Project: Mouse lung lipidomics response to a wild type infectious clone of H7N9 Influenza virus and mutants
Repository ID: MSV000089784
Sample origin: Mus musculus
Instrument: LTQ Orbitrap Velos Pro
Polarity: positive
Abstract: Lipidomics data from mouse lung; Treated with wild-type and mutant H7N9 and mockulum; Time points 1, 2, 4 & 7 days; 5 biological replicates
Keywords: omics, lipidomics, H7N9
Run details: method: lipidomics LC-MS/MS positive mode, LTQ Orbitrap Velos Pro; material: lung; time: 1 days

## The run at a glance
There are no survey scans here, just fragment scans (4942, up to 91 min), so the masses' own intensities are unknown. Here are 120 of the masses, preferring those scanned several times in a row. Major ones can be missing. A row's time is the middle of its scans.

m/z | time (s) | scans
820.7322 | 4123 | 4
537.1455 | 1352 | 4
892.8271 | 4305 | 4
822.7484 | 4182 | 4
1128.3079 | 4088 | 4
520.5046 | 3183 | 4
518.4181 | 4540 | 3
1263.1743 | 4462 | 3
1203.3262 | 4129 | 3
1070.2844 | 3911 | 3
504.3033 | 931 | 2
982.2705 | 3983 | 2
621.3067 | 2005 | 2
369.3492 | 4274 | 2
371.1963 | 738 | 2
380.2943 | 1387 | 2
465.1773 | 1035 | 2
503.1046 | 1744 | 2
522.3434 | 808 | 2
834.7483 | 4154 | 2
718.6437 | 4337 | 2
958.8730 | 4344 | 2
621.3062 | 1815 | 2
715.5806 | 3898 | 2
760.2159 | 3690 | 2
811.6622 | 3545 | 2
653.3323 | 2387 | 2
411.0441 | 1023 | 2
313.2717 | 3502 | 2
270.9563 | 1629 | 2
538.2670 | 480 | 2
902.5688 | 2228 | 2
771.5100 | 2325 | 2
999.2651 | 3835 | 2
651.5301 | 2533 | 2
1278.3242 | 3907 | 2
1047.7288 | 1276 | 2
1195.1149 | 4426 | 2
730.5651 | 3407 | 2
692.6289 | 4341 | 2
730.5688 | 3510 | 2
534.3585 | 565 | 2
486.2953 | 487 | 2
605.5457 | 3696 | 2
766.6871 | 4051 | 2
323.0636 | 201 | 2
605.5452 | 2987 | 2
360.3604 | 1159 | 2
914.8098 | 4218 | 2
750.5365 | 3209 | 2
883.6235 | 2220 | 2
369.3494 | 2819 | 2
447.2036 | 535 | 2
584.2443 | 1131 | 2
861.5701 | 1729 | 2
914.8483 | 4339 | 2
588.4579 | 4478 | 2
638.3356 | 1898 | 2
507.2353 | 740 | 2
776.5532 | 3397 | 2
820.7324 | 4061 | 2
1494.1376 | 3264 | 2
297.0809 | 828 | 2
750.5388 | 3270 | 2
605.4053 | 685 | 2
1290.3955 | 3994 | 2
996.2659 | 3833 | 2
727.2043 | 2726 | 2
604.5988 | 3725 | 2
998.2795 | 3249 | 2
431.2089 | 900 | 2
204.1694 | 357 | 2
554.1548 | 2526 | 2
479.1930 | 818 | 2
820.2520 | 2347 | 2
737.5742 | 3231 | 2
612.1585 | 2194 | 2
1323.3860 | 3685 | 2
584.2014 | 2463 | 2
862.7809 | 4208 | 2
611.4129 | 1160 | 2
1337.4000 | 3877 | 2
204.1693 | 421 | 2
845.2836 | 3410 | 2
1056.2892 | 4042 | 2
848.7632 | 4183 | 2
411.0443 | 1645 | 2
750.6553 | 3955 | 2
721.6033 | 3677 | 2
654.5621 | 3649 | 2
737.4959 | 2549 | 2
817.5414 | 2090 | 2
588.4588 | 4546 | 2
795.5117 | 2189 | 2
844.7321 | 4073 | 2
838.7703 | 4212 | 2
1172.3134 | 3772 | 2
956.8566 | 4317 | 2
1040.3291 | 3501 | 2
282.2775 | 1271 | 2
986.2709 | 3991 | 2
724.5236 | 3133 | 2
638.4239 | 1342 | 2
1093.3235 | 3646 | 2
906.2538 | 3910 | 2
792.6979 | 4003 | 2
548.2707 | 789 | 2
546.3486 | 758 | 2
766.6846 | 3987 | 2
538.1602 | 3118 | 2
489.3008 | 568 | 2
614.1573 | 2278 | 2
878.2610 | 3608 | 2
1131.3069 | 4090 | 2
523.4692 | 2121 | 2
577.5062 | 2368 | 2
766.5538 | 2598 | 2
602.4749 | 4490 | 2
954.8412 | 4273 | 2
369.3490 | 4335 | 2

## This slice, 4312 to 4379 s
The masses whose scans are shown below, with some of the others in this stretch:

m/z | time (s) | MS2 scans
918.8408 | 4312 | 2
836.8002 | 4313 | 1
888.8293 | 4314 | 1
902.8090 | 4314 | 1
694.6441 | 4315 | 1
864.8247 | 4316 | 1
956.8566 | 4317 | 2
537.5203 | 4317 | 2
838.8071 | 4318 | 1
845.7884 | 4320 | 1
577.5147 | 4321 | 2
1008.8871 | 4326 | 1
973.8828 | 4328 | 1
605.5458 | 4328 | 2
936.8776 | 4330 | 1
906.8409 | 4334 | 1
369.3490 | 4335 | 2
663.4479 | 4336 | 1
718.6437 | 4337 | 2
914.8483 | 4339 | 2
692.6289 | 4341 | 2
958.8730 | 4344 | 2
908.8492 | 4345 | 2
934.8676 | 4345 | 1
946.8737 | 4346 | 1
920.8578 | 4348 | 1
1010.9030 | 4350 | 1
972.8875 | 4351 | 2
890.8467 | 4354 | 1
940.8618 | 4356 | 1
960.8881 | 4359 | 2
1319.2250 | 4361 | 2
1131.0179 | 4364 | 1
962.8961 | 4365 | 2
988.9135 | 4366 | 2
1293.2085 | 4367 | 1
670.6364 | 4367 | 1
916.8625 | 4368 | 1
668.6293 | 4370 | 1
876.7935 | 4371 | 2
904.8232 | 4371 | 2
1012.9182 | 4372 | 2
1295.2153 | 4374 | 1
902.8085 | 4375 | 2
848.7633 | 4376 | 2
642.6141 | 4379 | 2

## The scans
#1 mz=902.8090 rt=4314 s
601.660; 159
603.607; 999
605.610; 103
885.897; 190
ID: Ion formula probably C57H108NO6+.
Peaks:
  603.607: C41H79O2+
  601.660: C43H85+

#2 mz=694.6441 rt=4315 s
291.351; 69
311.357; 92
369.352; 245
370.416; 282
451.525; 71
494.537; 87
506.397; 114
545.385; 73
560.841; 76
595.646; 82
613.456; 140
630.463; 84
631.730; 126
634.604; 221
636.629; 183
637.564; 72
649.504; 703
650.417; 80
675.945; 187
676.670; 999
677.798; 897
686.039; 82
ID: Ion formula probably C47H84NO2+. Some main peaks are unassigned, so the spectrum may be mixed.

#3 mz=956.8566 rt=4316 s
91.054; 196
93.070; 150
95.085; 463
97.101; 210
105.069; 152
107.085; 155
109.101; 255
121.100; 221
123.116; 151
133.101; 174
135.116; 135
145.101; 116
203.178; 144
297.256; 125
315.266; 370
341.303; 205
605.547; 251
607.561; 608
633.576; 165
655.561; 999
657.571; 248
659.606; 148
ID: Lipid: TG 58:4 (C61H110O6, [M+NH4]+). Sum composition; the individual chains are not resolved.
Peaks:
  655.561: C43H75O4+
  633.576: C41H77O4+
  607.561: C39H75O4+
  605.547: C39H73O4+
  341.303: C21H41O3+
  315.266: C22H35O+
  297.256: C22H33+
  203.178: C15H23+
  145.101: C11H13+
  135.116: C10H15+
  133.101: C10H13+
  123.116: C9H15+
  121.100: C9H13+
  109.101: C8H13+
  107.085: C8H11+
  105.069: C8H9+
  97.101: C7H13+
  95.085: C7H11+
  93.070: C7H9+
  91.054: C7H7+

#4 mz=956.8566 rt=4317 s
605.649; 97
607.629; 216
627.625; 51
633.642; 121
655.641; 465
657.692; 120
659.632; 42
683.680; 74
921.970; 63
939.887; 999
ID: Ion formula probably C61H114NO6+. A better scan would help confirm this. Some main peaks are unassigned, so the spectrum may be mixed.

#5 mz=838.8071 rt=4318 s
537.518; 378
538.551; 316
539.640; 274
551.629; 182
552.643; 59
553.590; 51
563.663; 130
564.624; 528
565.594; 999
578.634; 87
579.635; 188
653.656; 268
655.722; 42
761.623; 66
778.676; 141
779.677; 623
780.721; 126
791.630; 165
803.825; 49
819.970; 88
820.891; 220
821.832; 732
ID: Ion formula probably C53H106NO5+. What was isolated is the M+2 isotope of that ion.

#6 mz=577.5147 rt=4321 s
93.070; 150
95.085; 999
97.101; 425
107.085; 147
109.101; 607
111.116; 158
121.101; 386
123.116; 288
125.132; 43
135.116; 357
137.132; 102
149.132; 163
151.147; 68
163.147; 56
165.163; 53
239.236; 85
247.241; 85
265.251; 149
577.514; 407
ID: Composition C37H69O4+; not identified further. Confidence 1.00.
Peaks:
  577.514: precursor
  265.251: C18H33O+
  247.241: C18H31+
  239.236: C16H31O+
  165.163: C12H21+
  163.147: C12H19+
  151.147: C11H19+
  149.132: C11H17+
  137.132: C10H17+
  135.116: C10H15+
  125.132: C9H17+
  123.116: C9H15+
  121.101: C9H13+
  111.116: C8H15+
  109.101: C8H13+
  107.085: C8H11+
  97.101: C7H13+
  95.085: C7H11+
  93.070: C7H9+

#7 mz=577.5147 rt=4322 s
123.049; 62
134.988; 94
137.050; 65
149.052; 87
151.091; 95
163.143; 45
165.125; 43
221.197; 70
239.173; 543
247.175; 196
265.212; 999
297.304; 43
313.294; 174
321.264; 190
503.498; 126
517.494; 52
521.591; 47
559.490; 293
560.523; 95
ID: Composition C37H69O4+; not identified further. A better scan would help confirm this.

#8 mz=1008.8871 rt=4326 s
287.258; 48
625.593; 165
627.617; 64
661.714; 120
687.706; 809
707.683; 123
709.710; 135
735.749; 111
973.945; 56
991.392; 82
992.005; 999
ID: Ion formula probably C65H118NO6+.

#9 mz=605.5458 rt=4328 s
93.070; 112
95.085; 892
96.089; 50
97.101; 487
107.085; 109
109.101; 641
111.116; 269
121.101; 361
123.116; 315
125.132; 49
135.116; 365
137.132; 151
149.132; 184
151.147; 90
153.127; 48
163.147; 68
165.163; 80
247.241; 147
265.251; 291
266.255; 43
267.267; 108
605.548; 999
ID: Likely formula C39H74O5 ([M+H-H2O]+, ion C39H73O4+). Confidence 0.95.
Peaks:
  605.548: precursor
  267.267: C18H35O+
  265.251: C18H33O+
  247.241: C18H31+
  165.163: C12H21+
  163.147: C12H19+
  153.127: C10H17O+
  151.147: C11H19+
  149.132: C11H17+
  137.132: C10H17+
  135.116: C10H15+
  125.132: C9H17+
  123.116: C9H15+
  121.101: C9H13+
  111.116: C8H15+
  109.101: C8H13+
  107.085: C8H11+
  97.101: C7H13+
  95.085: C7H11+
  93.070: C7H9+

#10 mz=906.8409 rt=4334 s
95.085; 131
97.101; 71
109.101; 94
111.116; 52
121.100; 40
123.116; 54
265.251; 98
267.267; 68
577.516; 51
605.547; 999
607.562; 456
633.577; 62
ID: [M+NH4]+ of TG 54:1, C57H108O6 (rule-based lipid annotation).
Peaks:
  633.577: C41H77O4+
  607.562: C39H75O4+
  605.547: C39H73O4+
  577.516: C37H69O4+
  267.267: C18H35O+
  265.251: C18H33O+
  123.116: C9H15+
  121.100: C9H13+
  111.116: C8H15+
  109.101: C8H13+
  97.101: C7H13+
  95.085: C7H11+

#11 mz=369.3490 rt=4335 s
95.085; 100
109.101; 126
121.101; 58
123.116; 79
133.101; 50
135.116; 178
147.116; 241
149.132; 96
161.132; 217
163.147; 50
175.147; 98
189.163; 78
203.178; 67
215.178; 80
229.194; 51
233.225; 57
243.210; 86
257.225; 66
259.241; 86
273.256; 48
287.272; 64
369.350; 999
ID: Composition C27H45+; not identified further. Confidence 1.00.
Peaks:
  369.350: precursor
  287.272: C21H35+ (C6H10 lost)
  273.256: C20H33+ (C7H12 lost)
  259.241: C19H31+
  257.225: C19H29+
  243.210: C18H27+
  233.225: C17H29+
  229.194: C17H25+
  215.178: C16H23+
  203.178: C15H23+
  189.163: C14H21+
  175.147: C13H19+
  163.147: C12H19+
  161.132: C12H17+
  149.132: C11H17+
  147.116: C11H15+
  135.116: C10H15+
  133.101: C10H13+
  123.116: C9H15+
  121.101: C9H13+
  109.101: C8H13+
  95.085: C7H11+

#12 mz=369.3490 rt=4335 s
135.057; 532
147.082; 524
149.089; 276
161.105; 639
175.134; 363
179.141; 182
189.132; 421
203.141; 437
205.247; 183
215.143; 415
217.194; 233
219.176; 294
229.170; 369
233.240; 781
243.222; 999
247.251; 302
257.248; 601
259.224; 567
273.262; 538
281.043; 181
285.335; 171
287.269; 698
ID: Composition C27H45+; not identified further. A better scan would help confirm this. Some main peaks are unassigned, so the spectrum may be mixed.

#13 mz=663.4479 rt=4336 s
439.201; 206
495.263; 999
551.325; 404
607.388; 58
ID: [M+H]+ of Tris(2,4-di-tert-butylphenyl)phosphate (C42H63O4P); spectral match. CC(C)(C)c1ccc(OP(=O)(Oc2ccc(C(C)(C)C)cc2C(C)(C)C)Oc2ccc(C(C)(C)C)cc2C(C)(C)C)c(C(C)(C)C)c1.
Peaks:
  607.388: C38H56O4P+ (C4H8 lost)
  551.325: C34H48O4P+
  495.263: C30H40O4P+
  439.201: C26H32O4P+

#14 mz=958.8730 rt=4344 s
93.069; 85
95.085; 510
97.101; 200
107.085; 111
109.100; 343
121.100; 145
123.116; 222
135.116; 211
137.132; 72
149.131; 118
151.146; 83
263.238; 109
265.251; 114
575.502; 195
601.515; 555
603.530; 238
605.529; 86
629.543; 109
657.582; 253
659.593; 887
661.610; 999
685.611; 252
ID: [M+NH4]+ of TG 58:3, C61H112O6 (rule-based lipid annotation).
Peaks:
  685.611: C45H81O4+
  661.610: C43H81O4+
  659.593: C43H79O4+
  603.530: C39H71O4+
  601.515: C39H69O4+
  575.502: C37H67O4+
  265.251: C18H33O+
  151.146: C11H19+
  149.131: C11H17+
  137.132: C10H17+
  135.116: C10H15+
  123.116: C9H15+
  121.100: C9H13+
  109.100: C8H13+
  107.085: C8H11+
  97.101: C7H13+
  95.085: C7H11+
  93.069: C7H9+

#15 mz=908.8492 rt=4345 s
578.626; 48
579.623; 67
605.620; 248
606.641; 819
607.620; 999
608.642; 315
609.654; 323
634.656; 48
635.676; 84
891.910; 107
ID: Ion formula probably C57H112NO6+. What was isolated is the M+2 isotope of that ion.

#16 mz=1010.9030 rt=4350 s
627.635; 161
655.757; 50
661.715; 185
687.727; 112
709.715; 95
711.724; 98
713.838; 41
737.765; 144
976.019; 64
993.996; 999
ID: Ion formula probably C65H120NO6+. Some main peaks are unassigned, so the spectrum may be mixed.

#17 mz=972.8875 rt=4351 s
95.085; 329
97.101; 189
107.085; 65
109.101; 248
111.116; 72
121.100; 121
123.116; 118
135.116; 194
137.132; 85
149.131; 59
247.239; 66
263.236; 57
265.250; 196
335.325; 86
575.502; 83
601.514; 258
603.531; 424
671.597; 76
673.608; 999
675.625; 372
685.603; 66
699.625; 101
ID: Lipid: TG 59:3 (C62H114O6, [M+NH4]+).
Peaks:
  699.625: C46H83O4+
  675.625: C44H83O4+
  673.608: C44H81O4+
  603.531: C39H71O4+
  601.514: C39H69O4+
  575.502: C37H67O4+
  265.250: C18H33O+
  263.236: C18H31O+
  149.131: C11H17+
  137.132: C10H17+
  135.116: C10H15+
  123.116: C9H15+
  121.100: C9H13+
  111.116: C8H15+
  109.101: C8H13+
  107.085: C8H11+
  97.101: C7H13+
  95.085: C7H11+

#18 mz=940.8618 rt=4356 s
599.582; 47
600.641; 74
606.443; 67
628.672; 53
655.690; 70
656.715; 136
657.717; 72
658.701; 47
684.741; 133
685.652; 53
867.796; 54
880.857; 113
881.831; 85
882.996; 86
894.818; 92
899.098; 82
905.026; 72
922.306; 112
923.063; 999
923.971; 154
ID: Ion formula probably C61H114NO5+. This ion alone may not settle the call.

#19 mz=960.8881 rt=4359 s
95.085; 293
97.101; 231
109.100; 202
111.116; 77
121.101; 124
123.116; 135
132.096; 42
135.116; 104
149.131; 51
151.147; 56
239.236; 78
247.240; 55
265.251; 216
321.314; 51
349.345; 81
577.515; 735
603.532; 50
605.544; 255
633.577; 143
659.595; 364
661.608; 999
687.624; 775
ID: triacylglycerol; TG 58:2; C61H114O6; [M+NH4]+.
Peaks:
  687.624: C45H83O4+
  661.608: C43H81O4+
  659.595: C43H79O4+
  633.577: C41H77O4+
  603.532: C39H71O4+
  577.515: C37H69O4+
  349.345: C24H45O+
  321.314: C22H41O+
  265.251: C18H33O+
  247.240: C18H31+
  239.236: C16H31O+
  151.147: C11H19+
  149.131: C11H17+
  135.116: C10H15+
  123.116: C9H15+
  121.101: C9H13+
  111.116: C8H15+
  109.100: C8H13+
  97.101: C7H13+
  95.085: C7H11+

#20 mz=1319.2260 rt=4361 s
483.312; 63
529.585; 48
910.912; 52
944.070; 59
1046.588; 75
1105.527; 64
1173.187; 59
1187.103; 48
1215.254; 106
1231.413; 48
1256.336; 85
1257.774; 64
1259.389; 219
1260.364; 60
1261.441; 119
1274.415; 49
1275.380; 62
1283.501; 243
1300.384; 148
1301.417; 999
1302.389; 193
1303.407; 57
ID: Ion formula probably C90H160NO4+. This ion alone may not settle the call.

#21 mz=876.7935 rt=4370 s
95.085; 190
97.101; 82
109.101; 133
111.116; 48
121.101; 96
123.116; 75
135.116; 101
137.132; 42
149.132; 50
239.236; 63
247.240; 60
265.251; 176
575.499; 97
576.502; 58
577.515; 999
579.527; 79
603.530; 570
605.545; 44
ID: [M+NH4]+ of TG 52:2, C55H102O6 (rule-based lipid annotation).
Peaks:
  605.545: C39H73O4+
  603.530: C39H71O4+
  577.515: C37H69O4+
  575.499: C37H67O4+
  265.251: C18H33O+
  247.240: C18H31+
  239.236: C16H31O+
  149.132: C11H17+
  137.132: C10H17+
  135.116: C10H15+
  123.116: C9H15+
  121.101: C9H13+
  111.116: C8H15+
  109.101: C8H13+
  97.101: C7H13+
  95.085: C7H11+

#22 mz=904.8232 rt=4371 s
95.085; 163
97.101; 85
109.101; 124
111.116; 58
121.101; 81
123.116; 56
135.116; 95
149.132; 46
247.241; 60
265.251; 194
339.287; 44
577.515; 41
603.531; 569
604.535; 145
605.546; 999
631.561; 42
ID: Level 3: TG 54:2 | C57H106O6 | [M+NH4]+.
Peaks:
  631.561: C41H75O4+
  605.546: C39H73O4+
  603.531: C39H71O4+
  577.515: C37H69O4+
  339.287: C21H39O3+
  265.251: C18H33O+
  247.241: C18H31+
  149.132: C11H17+
  135.116: C10H15+
  123.116: C9H15+
  121.101: C9H13+
  111.116: C8H15+
  109.101: C8H13+
  97.101: C7H13+
  95.085: C7H11+

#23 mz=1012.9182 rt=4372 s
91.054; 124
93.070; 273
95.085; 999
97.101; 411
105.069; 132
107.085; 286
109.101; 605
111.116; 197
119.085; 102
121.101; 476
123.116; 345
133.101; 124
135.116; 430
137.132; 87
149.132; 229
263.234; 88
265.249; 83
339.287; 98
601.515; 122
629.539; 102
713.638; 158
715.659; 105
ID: Ion formula probably C65H122NO6+.
Peaks:
  715.659: C47H87O4+
  713.638: C47H85O4+
  601.515: C39H69O4+
  339.287: C21H39O3+
  149.132: C11H17+
  137.132: C10H17+
  135.116: C10H15+
  133.101: C10H13+
  123.116: C9H15+
  121.101: C9H13+
  119.085: C9H11+
  111.116: C8H15+
  109.101: C8H13+
  107.085: C8H11+
  105.069: C8H9+
  97.101: C7H13+
  95.085: C7H11+
  93.070: C7H9+
  91.054: C7H7+

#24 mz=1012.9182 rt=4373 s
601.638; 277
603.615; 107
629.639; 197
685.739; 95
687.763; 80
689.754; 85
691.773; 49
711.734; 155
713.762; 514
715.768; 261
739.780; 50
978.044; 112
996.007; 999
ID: Composition C65H122NO6+; not identified further. A better scan would help confirm this.

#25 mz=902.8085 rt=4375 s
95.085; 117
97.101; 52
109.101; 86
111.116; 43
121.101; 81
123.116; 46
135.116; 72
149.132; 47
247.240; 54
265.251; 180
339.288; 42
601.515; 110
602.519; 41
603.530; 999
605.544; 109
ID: triacylglycerol; TG 54:3; C57H104O6; [M+NH4]+.
Peaks:
  603.530: C39H71O4+
  601.515: C39H69O4+
  339.288: C21H39O3+
  265.251: C18H33O+
  247.240: C18H31+
  149.132: C11H17+
  135.116: C10H15+
  123.116: C9H15+
  121.101: C9H13+
  111.116: C8H15+
  109.101: C8H13+
  97.101: C7H13+
  95.085: C7H11+

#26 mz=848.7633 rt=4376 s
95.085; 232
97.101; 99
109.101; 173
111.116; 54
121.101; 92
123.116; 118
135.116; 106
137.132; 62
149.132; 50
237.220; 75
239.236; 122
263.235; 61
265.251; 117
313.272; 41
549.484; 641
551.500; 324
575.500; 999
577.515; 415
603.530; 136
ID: [M+NH4]+ of TG 50:2, C53H98O6 (rule-based lipid annotation). Sum composition; the individual chains are not resolved.
Peaks:
  603.530: C39H71O4+
  577.515: C37H69O4+
  575.500: C37H67O4+
  551.500: C35H67O4+
  549.484: C35H65O4+
  313.272: C19H37O3+
  265.251: C18H33O+
  263.235: C18H31O+
  239.236: C16H31O+
  237.220: C16H29O+
  149.132: C11H17+
  137.132: C10H17+
  135.116: C10H15+
  123.116: C9H15+
  121.101: C9H13+
  111.116: C8H15+
  109.101: C8H13+
  97.101: C7H13+
  95.085: C7H11+

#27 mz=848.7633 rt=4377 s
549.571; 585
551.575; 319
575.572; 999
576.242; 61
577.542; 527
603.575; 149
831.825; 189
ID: Ion formula probably C53H102NO6+. Confidence 0.64.
Peaks:
  575.572: C39H75O2+
  551.575: C37H75O2+

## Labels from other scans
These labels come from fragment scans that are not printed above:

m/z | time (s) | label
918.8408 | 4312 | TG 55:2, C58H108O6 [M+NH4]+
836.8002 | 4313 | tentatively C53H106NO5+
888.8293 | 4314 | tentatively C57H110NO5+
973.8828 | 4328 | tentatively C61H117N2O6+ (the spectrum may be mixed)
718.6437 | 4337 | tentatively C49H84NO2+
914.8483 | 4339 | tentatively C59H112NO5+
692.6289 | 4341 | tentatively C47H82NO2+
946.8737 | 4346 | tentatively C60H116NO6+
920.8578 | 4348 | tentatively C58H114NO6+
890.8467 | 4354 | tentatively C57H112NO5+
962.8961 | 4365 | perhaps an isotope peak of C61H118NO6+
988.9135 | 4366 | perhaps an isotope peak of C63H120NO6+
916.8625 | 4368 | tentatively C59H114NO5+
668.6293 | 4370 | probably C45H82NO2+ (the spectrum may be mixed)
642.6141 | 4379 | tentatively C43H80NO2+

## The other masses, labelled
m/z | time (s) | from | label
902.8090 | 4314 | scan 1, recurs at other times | tentatively C57H108NO6+ (perhaps background, or a peak's tail)
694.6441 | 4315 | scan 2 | tentatively C47H84NO2+ (the spectrum may be mixed)
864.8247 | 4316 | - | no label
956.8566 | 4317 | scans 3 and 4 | TG 58:4, C61H110O6 [M+NH4]+
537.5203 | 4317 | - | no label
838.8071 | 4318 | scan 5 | perhaps an isotope peak of C53H106NO5+
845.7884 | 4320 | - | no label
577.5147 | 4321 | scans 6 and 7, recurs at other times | C37H69O4+ (perhaps background, or a peak's tail)
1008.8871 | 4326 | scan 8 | tentatively C65H118NO6+
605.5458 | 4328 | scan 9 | probably C39H74O5 [M+H-H2O]+
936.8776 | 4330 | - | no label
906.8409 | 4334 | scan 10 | TG 54:1, C57H108O6 [M+NH4]+
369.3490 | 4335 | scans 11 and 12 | C27H45+
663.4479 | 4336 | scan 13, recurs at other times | putatively Tris(2,4-di-tert-butylphenyl)phosphate, C42H63O4P [M+H]+, usually a lab contaminant (perhaps background, or a peak's tail)
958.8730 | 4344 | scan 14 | TG 58:3, C61H112O6 [M+NH4]+
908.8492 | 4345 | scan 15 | perhaps an isotope peak of C57H112NO6+
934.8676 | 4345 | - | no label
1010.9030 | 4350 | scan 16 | tentatively C65H120NO6+ (the spectrum may be mixed)
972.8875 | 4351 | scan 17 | TG 59:3, C62H114O6 [M+NH4]+
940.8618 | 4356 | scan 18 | tentatively C61H114NO5+
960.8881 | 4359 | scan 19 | TG 58:2, C61H114O6 [M+NH4]+
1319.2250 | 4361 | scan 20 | tentatively C90H160NO4+
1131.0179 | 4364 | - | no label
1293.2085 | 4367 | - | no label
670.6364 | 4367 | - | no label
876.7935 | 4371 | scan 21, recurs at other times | TG 52:2, C55H102O6 [M+NH4]+ (perhaps background, or a peak's tail)
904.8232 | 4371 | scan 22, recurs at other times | TG 54:2, C57H106O6 [M+NH4]+ (perhaps background, or a peak's tail)
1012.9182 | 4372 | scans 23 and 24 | tentatively C65H122NO6+
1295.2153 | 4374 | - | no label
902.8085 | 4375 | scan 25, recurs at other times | TG 54:3, C57H104O6 [M+NH4]+ (perhaps background, or a peak's tail)
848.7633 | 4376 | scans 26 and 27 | TG 50:2, C53H98O6 [M+NH4]+